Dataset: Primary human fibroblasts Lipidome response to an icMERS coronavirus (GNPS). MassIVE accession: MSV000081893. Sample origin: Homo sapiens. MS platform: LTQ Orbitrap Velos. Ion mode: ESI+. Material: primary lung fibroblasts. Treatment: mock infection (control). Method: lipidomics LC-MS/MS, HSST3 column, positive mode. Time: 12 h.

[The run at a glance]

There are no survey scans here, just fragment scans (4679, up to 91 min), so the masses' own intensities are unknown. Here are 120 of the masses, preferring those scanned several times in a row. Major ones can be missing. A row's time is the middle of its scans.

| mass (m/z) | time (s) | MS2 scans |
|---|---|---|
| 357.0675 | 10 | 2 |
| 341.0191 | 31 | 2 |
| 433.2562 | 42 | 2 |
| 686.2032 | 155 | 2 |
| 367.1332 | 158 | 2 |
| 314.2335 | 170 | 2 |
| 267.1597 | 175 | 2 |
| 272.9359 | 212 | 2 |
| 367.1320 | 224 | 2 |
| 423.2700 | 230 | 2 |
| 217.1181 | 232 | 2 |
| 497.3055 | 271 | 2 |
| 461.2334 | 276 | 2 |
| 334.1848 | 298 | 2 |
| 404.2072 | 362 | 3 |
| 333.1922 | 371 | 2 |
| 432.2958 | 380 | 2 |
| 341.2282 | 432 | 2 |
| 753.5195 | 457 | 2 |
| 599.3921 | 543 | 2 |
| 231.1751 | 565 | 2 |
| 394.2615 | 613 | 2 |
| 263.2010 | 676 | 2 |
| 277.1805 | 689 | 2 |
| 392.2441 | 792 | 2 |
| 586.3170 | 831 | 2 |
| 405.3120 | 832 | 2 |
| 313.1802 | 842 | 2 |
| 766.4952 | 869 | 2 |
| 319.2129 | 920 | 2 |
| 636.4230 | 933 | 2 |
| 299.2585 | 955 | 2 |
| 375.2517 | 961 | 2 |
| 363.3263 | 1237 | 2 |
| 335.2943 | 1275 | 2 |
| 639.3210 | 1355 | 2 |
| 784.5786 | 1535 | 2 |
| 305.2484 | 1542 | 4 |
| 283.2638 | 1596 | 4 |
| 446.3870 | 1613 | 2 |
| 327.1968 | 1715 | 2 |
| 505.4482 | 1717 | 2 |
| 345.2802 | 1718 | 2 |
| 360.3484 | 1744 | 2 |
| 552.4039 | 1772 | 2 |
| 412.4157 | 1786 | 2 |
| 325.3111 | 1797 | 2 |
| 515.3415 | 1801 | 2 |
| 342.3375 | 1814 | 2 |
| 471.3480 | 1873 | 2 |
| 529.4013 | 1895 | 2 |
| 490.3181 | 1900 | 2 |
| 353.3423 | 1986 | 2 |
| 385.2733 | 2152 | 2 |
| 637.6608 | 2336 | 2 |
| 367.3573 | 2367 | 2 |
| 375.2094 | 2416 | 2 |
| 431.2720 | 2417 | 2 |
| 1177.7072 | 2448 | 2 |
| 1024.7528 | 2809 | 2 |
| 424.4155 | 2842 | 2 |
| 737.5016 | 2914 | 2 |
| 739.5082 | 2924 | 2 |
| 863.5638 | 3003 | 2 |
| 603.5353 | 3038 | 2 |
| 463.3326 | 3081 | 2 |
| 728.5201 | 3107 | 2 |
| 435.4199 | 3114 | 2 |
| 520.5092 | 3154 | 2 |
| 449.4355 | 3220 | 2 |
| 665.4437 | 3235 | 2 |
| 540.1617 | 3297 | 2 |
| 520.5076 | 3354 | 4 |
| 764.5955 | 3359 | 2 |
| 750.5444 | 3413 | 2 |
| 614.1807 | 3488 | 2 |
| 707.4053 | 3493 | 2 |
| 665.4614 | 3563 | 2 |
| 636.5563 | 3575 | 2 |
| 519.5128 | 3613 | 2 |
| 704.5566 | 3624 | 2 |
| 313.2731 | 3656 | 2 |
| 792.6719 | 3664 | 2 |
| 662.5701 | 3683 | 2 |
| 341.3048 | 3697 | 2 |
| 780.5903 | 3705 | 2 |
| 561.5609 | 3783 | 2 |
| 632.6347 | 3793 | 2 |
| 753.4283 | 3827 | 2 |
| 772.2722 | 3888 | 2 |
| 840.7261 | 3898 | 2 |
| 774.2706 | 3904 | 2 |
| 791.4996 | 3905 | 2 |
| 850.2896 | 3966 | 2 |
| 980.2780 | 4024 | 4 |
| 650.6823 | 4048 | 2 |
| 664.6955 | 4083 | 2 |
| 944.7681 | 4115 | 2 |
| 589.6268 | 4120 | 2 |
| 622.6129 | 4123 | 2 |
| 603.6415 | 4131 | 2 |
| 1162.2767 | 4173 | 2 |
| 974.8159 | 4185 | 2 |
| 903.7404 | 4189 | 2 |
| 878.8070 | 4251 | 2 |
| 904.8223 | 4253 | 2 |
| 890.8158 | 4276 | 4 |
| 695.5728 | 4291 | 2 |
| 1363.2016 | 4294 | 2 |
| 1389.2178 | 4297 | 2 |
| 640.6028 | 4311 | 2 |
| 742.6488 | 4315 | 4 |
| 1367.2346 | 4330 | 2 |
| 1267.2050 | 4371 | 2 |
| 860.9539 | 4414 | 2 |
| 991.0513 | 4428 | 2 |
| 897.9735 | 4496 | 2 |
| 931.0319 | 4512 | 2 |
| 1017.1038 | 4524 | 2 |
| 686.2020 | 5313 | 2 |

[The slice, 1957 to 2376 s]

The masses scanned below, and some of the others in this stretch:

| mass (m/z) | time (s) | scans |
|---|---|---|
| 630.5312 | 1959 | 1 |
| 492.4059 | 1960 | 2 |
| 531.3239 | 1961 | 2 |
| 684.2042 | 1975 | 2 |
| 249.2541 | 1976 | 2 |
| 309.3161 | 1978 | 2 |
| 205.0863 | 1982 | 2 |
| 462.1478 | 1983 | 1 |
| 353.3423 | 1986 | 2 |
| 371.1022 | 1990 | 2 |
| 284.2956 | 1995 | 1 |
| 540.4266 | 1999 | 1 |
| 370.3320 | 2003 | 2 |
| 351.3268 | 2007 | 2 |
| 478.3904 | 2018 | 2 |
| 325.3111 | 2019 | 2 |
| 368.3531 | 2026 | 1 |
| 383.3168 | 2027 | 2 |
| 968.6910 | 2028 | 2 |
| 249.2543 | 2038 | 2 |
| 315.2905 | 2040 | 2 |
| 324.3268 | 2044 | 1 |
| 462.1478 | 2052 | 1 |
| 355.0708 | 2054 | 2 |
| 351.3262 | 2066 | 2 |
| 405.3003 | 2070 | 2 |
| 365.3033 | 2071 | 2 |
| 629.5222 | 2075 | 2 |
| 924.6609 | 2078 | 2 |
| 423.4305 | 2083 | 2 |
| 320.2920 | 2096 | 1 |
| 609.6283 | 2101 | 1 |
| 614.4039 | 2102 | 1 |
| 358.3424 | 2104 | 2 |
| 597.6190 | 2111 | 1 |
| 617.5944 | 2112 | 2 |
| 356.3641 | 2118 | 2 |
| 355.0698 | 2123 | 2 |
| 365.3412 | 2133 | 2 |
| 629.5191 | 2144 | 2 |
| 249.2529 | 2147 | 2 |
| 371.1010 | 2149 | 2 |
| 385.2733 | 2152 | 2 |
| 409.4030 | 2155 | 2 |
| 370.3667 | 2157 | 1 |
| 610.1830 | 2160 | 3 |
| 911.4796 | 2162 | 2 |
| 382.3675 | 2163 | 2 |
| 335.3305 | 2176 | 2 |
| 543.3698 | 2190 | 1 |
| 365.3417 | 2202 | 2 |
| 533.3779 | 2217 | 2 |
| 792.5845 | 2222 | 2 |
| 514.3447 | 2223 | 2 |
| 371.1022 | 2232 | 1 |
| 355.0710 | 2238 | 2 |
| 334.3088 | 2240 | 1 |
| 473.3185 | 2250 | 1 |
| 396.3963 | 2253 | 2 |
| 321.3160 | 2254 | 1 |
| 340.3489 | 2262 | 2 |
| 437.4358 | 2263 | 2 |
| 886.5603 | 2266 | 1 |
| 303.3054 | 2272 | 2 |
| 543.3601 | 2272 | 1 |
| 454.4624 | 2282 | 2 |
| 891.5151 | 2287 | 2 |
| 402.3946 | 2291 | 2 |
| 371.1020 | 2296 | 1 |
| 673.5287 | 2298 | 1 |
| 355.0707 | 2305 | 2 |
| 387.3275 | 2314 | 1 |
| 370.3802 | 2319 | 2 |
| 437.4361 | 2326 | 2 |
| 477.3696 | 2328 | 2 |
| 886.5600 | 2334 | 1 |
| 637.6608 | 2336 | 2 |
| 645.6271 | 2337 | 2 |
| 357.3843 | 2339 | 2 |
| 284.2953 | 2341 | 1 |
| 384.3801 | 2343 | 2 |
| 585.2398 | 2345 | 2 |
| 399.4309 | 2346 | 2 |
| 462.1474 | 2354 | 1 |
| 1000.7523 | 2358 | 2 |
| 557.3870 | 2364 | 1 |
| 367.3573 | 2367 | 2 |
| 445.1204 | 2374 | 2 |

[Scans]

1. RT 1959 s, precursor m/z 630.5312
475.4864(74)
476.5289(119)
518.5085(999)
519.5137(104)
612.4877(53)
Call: Candidate ion formulas, none certain: C36H72NO7+, score 0.57. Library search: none.

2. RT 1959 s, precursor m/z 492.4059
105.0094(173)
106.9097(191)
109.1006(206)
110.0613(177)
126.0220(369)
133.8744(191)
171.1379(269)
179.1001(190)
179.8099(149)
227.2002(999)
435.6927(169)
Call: Ion formula probably C30H54NO4+.

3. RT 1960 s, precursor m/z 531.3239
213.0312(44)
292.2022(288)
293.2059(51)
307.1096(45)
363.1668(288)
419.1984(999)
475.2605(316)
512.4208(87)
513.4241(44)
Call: Ion formula probably C31H48O5P+. Estimated probability 0.62.
Fragment ions:
475.2605 C27H40O5P+ (C4H8 lost)
419.1984 C23H32O5P+
307.1096 C16H20O4P+
213.0312 C9H10O4P+

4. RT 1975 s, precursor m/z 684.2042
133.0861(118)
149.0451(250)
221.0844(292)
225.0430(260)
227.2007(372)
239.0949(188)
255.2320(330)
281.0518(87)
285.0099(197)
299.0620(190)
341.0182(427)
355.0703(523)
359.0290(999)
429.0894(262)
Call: Reads as siloxane background ion. Estimated probability 0.95.

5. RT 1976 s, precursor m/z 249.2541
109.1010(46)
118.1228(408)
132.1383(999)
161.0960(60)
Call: Low-mass fragments fit 132.1383 C7H18NO+, 118.1228 C6H16NO+. No confident formula. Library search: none.

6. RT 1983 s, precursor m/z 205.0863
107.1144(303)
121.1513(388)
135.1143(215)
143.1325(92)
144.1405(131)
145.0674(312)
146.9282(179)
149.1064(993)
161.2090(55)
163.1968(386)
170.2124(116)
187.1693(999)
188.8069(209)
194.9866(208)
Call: Ion formula C12H13O3+; adduct and structure open. This scan alone may not settle the call. Much of the strong signal is not assigned to this ion.

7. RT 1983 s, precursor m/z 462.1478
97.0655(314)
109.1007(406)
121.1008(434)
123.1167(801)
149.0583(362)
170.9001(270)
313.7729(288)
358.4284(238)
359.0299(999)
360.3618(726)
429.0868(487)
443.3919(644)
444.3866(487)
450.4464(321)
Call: Ion formula probably C22H30ClNNaO4S+.

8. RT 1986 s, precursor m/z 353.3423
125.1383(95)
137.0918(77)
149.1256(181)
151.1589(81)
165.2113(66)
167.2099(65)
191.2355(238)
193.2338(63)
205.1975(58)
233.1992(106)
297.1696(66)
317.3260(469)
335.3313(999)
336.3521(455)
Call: Ion formula probably C23H45O2+.

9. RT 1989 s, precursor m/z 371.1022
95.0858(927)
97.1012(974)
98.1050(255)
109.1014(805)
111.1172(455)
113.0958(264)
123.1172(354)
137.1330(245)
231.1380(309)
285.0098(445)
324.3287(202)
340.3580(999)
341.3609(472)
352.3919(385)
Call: Low-mass fragments fit 137.1330 C10H17+, 123.1172 C9H15+, 111.1172 C8H15+, 109.1014 C8H13+, 97.1012 C7H13+, 95.0858 C7H11+. No confident formula. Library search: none.

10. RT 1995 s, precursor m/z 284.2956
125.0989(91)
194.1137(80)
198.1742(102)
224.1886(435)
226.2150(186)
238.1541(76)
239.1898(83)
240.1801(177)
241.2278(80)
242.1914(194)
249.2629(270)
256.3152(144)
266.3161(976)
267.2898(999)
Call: Ion formula probably C18H38NO+.

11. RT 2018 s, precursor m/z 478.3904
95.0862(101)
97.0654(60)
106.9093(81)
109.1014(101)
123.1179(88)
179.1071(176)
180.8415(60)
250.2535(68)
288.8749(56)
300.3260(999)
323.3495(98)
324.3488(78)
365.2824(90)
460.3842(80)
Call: Ion formula probably C29H52NO4+. Estimated probability 0.89.
Fragment ions:
365.2824 C26H37O+
300.3260 C19H42NO+
250.2535 C17H32N+
179.1071 C11H15O2+
123.1179 C9H15+
109.1014 C8H13+
97.0654 C6H9O+
95.0862 C7H11+

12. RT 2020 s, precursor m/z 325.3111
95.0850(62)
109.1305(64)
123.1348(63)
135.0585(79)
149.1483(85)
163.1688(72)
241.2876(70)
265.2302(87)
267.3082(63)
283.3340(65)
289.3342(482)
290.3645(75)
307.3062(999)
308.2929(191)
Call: Ion formula probably C21H41O2+. Much of the strong signal is not assigned to this ion.

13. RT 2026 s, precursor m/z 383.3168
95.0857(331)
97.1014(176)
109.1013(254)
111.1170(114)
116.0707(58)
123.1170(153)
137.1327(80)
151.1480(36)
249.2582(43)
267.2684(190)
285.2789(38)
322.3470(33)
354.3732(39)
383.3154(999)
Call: Ion formula probably C23H43O4+. Estimated probability 0.56.
Fragment ions:
383.3154 C23H43O4+ (precursor)
285.2789 C18H37O2+ (C5H6O2 lost)
267.2684 C18H35O+
249.2582 C18H33+
151.1480 C11H19+
137.1327 C10H17+
123.1170 C9H15+
111.1170 C8H15+
109.1013 C8H13+
97.1014 C7H13+
95.0857 C7H11+

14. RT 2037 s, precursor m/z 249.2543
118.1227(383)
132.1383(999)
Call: Low-mass fragments fit 132.1383 C7H18NO+, 118.1227 C6H16NO+. No confident formula. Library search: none.

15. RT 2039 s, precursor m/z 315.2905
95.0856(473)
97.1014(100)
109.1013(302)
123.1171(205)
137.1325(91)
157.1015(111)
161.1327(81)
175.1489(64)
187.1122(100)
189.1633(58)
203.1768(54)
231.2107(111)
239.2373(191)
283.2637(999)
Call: [M+H]+ of C19H38O3; a weak lead is 2-methoxyethyl hexadecanoate, CCCCCCCCCCCCCCCC(=O)OCCOC or something close to it. Estimated probability 0.50.
Possible structures for C19H38O3 [M+H]+ (probability):
2-methoxyethyl hexadecanoate, CCCCCCCCCCCCCCCC(=O)OCCOC, p=0.22
something else, p=0.78
Fragment ions:
283.2637 C18H35O2+ (CH4O lost)
239.2373 C16H31O+ (C3H8O2 lost)
231.2107 C17H27+
161.1327 C12H17+
137.1325 C10H17+
123.1171 C9H15+
109.1013 C8H13+
97.1014 C7H13+
95.0856 C7H11+

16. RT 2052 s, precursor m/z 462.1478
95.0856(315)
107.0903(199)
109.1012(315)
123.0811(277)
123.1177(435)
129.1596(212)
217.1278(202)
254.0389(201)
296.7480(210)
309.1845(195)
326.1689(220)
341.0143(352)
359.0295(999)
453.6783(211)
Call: Ion C22H30ClNNaO4S+, likely [M+Na]+ of C22H30ClNO4S; structure open.

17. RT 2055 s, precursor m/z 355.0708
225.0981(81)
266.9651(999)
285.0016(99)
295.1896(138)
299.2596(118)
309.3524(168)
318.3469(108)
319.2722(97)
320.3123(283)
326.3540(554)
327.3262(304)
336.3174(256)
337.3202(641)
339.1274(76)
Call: Reads as siloxane background ion. This scan alone may not settle the call. Estimated probability 0.93.

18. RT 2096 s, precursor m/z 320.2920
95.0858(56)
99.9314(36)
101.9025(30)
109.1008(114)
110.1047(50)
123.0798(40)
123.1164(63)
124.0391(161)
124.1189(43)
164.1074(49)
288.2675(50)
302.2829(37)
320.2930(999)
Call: Low-mass fragments fit 109.1008 C8H13+, 95.0858 C7H11+. No confident formula. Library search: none.

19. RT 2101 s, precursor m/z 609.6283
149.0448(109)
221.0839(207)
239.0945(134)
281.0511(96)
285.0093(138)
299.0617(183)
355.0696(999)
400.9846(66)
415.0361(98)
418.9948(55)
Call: Reads as siloxane background ion. Estimated probability 0.95.

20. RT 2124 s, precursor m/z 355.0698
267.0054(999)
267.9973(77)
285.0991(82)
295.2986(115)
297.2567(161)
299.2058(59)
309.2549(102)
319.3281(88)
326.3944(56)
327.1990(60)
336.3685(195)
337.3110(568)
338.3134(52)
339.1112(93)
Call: Reads as siloxane background ion. This scan alone may not settle the call. Estimated probability 0.93.

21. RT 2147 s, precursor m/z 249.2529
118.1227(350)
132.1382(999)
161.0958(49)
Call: Low-mass fragments fit 132.1382 C7H18NO+, 118.1227 C6H16NO+. No confident formula. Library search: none.

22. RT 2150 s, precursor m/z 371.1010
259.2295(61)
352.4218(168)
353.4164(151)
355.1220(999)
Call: Reads as siloxane background ion. This scan alone may not settle the call. Estimated probability 0.93.

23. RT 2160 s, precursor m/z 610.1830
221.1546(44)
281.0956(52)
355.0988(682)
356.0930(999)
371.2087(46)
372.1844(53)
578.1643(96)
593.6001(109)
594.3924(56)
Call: Reads as siloxane background ion. This scan alone may not settle the call. Estimated probability 0.93.

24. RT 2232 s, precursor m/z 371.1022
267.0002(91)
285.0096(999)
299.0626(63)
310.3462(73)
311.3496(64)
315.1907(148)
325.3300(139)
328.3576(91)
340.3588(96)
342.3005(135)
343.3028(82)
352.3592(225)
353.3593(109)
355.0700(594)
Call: Reads as siloxane background ion. Estimated probability 0.95.

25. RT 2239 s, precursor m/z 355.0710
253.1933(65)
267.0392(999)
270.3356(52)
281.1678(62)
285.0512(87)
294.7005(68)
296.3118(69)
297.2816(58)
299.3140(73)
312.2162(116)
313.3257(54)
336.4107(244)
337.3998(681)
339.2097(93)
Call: Reads as siloxane background ion. This scan alone may not settle the call. Estimated probability 0.93.

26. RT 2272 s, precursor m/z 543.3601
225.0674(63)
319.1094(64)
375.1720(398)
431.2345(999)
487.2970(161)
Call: Ion C33H52O4P+, likely [M+H]+ of C33H51O4P; structure open. Estimated probability 0.90.
Fragment ions:
487.2970 C29H44O4P+ (C4H8 lost)
431.2345 C25H36O4P+
375.1720 C21H28O4P+
319.1094 C17H20O4P+
225.0674 C11H14O3P+

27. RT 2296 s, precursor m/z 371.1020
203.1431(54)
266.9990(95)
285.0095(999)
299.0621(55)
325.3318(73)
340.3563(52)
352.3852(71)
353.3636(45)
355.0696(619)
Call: Reads as siloxane background ion. This scan alone may not settle the call. Estimated probability 0.92.

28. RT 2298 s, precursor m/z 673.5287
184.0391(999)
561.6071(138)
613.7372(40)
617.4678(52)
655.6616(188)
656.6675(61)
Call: A weak lead: SM 32:2;O2, C37H73N2O6P, [M+H]+. This scan alone may not settle the call. Estimated probability 0.61.
Fragment ions:
617.4678 C33H66N2O6P+ (C4H8 lost)
184.0391 C11H6NO2+

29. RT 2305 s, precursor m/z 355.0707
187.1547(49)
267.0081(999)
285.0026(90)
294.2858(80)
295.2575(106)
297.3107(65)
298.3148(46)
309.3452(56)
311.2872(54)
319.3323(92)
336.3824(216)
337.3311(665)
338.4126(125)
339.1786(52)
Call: Reads as siloxane background ion. This scan alone may not settle the call. Estimated probability 0.93.

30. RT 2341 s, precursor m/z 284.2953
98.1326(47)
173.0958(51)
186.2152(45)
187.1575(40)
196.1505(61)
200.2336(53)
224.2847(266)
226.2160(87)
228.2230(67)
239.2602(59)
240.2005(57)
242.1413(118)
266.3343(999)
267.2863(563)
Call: Ion formula probably C18H38NO+.

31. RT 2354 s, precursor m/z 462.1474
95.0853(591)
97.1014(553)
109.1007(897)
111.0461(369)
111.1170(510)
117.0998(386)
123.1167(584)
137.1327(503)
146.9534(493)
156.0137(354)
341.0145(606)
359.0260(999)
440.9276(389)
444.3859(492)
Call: Ion formula probably C22H30ClNNaO4S+. This scan alone may not settle the call. Estimated probability 0.67.
Fragment ions:
146.9534 C4H2ClNOS+•
137.1327 C10H17+
123.1167 C9H15+
111.1170 C8H15+
109.1007 C8H13+
97.1014 C7H13+
95.0853 C7H11+

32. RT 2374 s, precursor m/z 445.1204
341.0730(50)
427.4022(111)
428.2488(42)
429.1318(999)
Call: Reads as siloxane background ion. This scan alone may not settle the call. Estimated probability 0.93.

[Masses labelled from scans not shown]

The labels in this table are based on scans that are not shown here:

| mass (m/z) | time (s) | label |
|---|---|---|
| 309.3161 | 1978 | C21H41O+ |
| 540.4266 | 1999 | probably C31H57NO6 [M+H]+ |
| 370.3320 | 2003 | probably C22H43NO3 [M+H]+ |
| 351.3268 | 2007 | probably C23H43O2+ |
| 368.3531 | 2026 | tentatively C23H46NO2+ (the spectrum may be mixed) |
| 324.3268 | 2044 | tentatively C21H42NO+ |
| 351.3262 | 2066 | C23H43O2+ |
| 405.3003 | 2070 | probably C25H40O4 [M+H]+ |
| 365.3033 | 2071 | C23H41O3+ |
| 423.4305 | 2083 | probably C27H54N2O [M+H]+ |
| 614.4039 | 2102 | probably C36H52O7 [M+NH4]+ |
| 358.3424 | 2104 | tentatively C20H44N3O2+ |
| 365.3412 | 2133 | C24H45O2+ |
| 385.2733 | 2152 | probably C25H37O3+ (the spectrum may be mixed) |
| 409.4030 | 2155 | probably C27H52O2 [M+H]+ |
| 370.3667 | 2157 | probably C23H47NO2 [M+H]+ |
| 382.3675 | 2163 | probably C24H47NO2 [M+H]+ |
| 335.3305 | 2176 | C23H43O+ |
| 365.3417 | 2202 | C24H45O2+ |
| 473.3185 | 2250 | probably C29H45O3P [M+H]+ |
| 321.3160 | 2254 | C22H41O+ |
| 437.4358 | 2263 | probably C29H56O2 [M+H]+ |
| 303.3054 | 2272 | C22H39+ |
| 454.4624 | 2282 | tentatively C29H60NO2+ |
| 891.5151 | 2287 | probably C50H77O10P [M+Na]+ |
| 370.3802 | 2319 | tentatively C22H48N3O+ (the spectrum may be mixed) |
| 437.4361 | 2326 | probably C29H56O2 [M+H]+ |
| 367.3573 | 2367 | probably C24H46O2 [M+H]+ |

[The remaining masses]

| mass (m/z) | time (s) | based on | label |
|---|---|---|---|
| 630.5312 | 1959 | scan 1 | unlabelled |
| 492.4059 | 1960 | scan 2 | tentatively C30H54NO4+ |
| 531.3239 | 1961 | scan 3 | tentatively C31H48O5P+ |
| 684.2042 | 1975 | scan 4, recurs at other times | probably a siloxane background ion (perhaps background, or a peak's tail) |
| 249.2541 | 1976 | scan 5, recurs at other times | unlabelled (perhaps background, or a peak's tail) |
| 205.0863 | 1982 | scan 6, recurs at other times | probably C12H13O3+ (the spectrum may be mixed) (perhaps background, or a peak's tail) |
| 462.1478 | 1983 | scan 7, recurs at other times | tentatively C22H30ClNNaO4S+ (perhaps background, or a peak's tail) |
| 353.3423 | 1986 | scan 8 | tentatively C23H45O2+ |
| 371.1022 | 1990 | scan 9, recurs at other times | unlabelled (perhaps background, or a peak's tail) |
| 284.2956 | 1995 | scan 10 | tentatively C18H38NO+ |
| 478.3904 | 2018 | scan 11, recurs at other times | tentatively C29H52NO4+ (perhaps background, or a peak's tail) |
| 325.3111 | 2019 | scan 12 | tentatively C21H41O2+ (the spectrum may be mixed) |
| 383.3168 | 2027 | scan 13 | tentatively C23H43O4+ |
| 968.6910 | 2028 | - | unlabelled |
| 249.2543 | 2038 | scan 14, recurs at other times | unlabelled (perhaps background, or a peak's tail) |
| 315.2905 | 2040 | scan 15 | tentatively 2-methoxyethyl hexadecanoate or an isomer, C19H38O3 [M+H]+, usually a lab contaminant |
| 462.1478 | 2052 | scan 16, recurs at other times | probably C22H30ClNO4S [M+Na]+ (perhaps background, or a peak's tail) |
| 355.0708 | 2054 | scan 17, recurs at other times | probably a siloxane background ion (perhaps background, or a peak's tail) |
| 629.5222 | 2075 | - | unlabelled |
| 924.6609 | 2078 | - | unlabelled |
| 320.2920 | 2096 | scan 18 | unlabelled |
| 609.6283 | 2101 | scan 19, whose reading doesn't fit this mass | unlabelled |
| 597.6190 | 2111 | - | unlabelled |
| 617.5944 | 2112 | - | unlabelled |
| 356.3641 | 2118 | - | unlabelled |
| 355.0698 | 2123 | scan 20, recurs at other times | probably a siloxane background ion (perhaps background, or a peak's tail) |
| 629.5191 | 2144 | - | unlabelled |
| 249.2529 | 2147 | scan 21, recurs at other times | unlabelled (perhaps background, or a peak's tail) |
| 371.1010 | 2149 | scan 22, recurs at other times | probably a siloxane background ion (perhaps background, or a peak's tail) |
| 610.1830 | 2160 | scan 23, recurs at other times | probably a siloxane background ion (perhaps background, or a peak's tail) |
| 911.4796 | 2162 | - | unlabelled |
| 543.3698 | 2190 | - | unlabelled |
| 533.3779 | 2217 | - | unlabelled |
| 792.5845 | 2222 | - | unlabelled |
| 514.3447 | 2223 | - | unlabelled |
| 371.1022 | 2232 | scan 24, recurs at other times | probably a siloxane background ion (perhaps background, or a peak's tail) |
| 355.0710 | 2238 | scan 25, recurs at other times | probably a siloxane background ion (perhaps background, or a peak's tail) |
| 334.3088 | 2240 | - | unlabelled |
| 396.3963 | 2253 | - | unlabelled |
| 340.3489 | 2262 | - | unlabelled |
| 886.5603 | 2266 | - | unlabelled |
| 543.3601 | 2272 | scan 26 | probably C33H51O4P [M+H]+ |
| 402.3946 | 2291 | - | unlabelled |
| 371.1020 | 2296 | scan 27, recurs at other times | probably a siloxane background ion (perhaps background, or a peak's tail) |
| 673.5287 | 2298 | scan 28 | tentatively SM 32:2;O2, C37H73N2O6P [M+H]+ |
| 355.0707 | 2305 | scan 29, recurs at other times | probably a siloxane background ion (perhaps background, or a peak's tail) |
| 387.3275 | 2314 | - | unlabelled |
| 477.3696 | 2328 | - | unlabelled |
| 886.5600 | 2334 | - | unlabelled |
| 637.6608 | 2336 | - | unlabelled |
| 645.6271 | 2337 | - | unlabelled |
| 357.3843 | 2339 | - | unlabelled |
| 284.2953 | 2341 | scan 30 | tentatively C18H38NO+ |
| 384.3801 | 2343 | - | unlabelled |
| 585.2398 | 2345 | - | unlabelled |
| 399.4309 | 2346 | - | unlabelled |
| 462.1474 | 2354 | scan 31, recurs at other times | tentatively C22H30ClNNaO4S+ (perhaps background, or a peak's tail) |
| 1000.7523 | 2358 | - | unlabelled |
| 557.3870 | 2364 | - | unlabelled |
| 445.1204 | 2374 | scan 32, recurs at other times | probably a siloxane background ion (perhaps background, or a peak's tail) |